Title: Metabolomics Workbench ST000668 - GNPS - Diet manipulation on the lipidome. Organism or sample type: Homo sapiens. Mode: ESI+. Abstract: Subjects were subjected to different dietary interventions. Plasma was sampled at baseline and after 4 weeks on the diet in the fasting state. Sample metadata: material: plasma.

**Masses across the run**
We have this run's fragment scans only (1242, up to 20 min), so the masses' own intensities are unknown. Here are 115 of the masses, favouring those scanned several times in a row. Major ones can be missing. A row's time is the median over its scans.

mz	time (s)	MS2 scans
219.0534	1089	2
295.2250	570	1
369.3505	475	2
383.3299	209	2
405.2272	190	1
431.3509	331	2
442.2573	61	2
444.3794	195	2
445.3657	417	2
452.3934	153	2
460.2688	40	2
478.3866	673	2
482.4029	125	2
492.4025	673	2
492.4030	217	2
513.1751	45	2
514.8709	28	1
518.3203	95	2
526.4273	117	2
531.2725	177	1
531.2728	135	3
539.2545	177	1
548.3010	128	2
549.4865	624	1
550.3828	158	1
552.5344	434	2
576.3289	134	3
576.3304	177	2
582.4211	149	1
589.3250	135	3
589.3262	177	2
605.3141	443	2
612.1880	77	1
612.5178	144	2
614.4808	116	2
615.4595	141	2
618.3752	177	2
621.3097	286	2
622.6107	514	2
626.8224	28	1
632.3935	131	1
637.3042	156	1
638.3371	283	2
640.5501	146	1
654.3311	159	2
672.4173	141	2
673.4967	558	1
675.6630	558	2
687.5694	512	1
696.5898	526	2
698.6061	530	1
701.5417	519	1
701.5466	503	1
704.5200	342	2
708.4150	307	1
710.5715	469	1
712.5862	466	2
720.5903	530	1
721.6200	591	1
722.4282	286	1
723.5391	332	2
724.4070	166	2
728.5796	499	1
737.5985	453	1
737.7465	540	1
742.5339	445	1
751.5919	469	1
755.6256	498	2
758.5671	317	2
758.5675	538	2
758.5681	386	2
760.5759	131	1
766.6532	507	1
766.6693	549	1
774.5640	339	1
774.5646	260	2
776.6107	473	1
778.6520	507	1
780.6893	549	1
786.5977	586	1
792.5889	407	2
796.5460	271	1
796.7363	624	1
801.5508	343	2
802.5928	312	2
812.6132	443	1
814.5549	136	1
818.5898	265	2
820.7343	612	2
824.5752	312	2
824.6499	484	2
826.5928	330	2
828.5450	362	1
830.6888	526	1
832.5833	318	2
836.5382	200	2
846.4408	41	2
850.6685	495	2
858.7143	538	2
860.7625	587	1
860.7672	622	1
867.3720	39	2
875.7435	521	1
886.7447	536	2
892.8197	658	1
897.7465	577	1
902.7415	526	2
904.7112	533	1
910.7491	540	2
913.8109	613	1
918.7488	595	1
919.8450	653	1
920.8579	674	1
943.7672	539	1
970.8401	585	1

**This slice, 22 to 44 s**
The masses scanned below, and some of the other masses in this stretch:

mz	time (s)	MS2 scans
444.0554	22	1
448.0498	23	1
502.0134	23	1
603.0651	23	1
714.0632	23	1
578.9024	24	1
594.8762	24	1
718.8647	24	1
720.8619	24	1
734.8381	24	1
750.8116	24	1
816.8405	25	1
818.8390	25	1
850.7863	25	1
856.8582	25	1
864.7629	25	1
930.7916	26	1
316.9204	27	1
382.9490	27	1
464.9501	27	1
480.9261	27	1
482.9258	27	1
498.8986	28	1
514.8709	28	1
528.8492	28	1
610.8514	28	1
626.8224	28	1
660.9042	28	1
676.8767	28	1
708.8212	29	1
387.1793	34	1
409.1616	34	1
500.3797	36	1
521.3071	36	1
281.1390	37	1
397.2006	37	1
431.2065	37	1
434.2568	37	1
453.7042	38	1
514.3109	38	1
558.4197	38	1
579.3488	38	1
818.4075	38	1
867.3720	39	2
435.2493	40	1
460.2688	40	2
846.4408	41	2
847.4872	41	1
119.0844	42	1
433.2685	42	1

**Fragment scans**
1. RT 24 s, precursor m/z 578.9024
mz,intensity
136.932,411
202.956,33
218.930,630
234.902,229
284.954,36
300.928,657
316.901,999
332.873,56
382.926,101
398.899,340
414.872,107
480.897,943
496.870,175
Likely inorganic or metal-containing ion. A better scan would help confirm this.

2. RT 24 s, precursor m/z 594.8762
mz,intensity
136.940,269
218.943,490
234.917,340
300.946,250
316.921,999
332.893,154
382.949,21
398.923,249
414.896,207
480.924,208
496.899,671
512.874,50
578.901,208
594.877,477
Likely inorganic or metal-containing ion.

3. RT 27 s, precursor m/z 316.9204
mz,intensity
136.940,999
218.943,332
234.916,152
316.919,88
Probably not a sample metabolite as such: salt cluster ion, C4H9O8PNaK2+.

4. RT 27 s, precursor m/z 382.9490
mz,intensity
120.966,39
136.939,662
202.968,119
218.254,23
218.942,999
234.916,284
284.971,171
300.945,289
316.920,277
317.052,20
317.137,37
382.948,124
Likely inorganic or metal-containing ion.

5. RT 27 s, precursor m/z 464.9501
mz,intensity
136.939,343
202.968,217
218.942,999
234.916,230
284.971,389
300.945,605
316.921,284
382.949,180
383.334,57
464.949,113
Likely inorganic or metal-containing ion.

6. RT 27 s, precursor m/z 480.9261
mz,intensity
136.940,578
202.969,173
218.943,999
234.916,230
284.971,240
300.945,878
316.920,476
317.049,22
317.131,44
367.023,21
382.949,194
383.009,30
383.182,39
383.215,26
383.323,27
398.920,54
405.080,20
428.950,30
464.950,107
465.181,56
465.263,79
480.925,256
Likely inorganic or metal-containing ion.

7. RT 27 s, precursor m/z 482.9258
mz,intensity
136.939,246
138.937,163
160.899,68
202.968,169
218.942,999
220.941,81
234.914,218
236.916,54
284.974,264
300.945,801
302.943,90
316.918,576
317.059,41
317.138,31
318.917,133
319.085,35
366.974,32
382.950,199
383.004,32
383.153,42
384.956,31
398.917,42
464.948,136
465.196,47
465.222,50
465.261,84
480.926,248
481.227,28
Likely inorganic or metal-containing ion.

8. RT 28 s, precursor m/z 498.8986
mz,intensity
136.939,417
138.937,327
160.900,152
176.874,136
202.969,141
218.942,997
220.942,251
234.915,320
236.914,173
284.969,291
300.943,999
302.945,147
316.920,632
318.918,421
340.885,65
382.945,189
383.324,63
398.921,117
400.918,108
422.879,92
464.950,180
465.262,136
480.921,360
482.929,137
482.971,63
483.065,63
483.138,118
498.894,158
Likely salt cluster ion.

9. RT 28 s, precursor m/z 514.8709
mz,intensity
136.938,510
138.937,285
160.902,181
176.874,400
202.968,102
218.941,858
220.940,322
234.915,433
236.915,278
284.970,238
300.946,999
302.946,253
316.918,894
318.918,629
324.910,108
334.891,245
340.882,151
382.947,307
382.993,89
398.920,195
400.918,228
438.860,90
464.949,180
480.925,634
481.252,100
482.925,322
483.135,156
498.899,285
Likely inorganic or metal-containing ion.

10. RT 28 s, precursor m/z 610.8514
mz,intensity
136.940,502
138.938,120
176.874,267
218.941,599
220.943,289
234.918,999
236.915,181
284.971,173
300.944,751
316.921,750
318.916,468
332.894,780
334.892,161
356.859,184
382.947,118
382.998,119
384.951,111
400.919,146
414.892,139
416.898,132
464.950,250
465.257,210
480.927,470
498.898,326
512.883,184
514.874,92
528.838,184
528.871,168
Likely inorganic or metal-containing ion. A better scan would help confirm this.

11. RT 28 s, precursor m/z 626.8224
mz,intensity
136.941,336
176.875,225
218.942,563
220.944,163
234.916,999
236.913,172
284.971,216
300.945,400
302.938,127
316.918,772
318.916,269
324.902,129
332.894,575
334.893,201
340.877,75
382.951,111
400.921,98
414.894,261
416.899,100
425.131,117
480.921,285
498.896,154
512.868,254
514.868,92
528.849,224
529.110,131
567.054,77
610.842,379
Likely inorganic or metal-containing ion.

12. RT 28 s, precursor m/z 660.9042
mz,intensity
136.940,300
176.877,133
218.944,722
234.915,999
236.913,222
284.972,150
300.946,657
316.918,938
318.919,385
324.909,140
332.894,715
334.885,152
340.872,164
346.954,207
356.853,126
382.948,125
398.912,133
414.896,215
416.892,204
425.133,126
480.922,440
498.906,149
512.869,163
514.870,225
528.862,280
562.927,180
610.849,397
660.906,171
Likely inorganic or metal-containing ion.

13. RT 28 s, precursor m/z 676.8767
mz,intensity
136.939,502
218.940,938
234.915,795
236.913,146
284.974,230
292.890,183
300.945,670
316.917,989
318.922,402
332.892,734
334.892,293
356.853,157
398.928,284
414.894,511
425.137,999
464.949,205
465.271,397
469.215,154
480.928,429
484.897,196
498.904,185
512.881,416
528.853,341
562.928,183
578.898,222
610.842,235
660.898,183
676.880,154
Likely inorganic or metal-containing ion. A better scan would help confirm this.

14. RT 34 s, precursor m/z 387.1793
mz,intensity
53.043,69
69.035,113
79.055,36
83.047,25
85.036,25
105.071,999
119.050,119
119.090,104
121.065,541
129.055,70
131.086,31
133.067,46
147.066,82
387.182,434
Tentatively Cc1ccc(C2OC3COC(c4ccc(C)cc4)OC3C(C(O)CO)O2)cc1 (C22H26O6, [M+H]+).
Candidates for C22H26O6 [M+H]+, with the chance of each:
- Cc1ccc(C2OC3COC(c4ccc(C)cc4)OC3C(C(O)CO)O2)cc1, p=60%
- Cc1ccc(COC2OC3COC(c4ccc(C)cc4)OC3C(O)C2O)cc1, p=5%
- none of these, p=35%

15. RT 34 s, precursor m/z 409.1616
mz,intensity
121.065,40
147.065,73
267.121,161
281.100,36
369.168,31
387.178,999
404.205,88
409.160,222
Comes out with scan 14, and the two masses fit one molecule, C22H26O6, as [M+H]+ there and [M+Na]+ here. The ion is then C22H26NaO6+.

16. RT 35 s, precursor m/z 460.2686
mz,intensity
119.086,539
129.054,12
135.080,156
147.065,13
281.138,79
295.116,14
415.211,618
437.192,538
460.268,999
Losses from the precursor: C2H7N to 415.211. Small ions: 119.086 C9H11+. Formula: undetermined. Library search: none.

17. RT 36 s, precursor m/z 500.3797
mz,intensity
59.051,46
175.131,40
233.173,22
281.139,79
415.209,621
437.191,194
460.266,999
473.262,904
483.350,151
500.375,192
Tentative composition C24H54NO9+. Much of the strong signal is not assigned to this ion.

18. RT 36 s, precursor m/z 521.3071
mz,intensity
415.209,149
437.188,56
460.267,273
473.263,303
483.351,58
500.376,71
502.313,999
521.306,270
Tentative composition C24H50KO9+. A better scan would help confirm this. Much of the strong signal is not assigned to this ion.

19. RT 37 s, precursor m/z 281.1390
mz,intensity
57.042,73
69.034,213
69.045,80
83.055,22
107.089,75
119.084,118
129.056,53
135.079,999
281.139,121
C15H21O5+; most likely C15H20O5 as [M+H]+. No structure assigned.
Candidates for C15H20O5 [M+H]+, with the chance of each:
- C=CC1=CC=C(C2OCC3OC(O)CC(O)C3O2)CC1, p=7%
- C=C(C)C(=O)OC1CC2CC(CC3CCC(=O)O3)C1O2, p=4%
- none of these, p=89%

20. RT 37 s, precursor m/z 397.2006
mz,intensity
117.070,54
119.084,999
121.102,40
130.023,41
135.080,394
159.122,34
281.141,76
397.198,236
Ion formula C24H29O5+; adduct and structure open. A better scan would help confirm this. Much of the strong signal is not assigned to this ion.

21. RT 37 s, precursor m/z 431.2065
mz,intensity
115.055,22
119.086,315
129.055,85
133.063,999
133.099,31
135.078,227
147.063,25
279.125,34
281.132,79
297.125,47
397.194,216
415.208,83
Tentative composition C24H31O7+.

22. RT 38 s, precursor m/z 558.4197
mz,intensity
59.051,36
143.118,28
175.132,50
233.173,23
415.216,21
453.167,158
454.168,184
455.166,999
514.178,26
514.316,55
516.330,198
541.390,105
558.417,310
Tentative composition C27H60NO10+. A better scan would help confirm this. Much of the strong signal is not assigned to this ion.

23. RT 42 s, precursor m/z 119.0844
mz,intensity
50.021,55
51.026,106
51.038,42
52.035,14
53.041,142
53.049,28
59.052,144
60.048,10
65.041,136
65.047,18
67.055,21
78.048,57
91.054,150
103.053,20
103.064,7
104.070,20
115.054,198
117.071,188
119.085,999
Losses from the precursor: C2H4 to 91.054. Tentative composition C9H11+. A better scan would help confirm this.

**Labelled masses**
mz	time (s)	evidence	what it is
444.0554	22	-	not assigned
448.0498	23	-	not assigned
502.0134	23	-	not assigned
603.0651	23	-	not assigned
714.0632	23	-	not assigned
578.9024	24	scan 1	probably an inorganic or metal-containing ion
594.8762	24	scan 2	probably an inorganic or metal-containing ion
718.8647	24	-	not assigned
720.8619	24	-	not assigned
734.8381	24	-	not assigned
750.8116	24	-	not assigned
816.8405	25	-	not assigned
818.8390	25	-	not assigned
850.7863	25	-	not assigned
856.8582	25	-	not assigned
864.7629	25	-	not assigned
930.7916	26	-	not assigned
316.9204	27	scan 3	probably a salt cluster ion
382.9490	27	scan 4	probably an inorganic or metal-containing ion
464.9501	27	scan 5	probably an inorganic or metal-containing ion
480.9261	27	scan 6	probably an inorganic or metal-containing ion
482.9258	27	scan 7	probably an inorganic or metal-containing ion
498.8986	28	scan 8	probably a salt cluster ion
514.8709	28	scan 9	probably an inorganic or metal-containing ion
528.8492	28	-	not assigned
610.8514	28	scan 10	probably an inorganic or metal-containing ion
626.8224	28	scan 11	probably an inorganic or metal-containing ion
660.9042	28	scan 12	probably an inorganic or metal-containing ion
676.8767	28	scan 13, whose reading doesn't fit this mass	not assigned
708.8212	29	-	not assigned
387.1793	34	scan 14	tentatively Cc1ccc(C2OC3COC(c4ccc(C)cc4)OC3C(C(O)CO)O2)cc1, C22H26O6 [M+H]+
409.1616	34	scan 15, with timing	probably [M+Na]+ of the molecule that gives 387.1793 (C22H26O6)
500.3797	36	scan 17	tentatively C24H54NO9+ (the spectrum may be mixed)
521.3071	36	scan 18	tentatively C24H50KO9+ (the spectrum may be mixed)
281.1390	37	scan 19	probably C15H20O5 [M+H]+
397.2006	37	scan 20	probably C24H29O5+ (the spectrum may be mixed)
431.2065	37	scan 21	tentatively C24H31O7+
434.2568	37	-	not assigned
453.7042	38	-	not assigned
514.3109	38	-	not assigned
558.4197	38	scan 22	tentatively C27H60NO10+ (the spectrum may be mixed)
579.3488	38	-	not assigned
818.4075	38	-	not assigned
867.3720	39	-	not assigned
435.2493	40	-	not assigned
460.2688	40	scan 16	not assigned
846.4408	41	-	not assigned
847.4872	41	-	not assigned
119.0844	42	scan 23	tentatively C9H11+
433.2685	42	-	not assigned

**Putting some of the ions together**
- At 34 s, 2 masses probably come from one molecule, tentatively Cc1ccc(C2OC3COC(c4ccc(C)cc4)OC3C(C(O)CO)O2)cc1 (C22H26O6): 387.1793 [M+H]+ and 409.1616 [M+Na]+.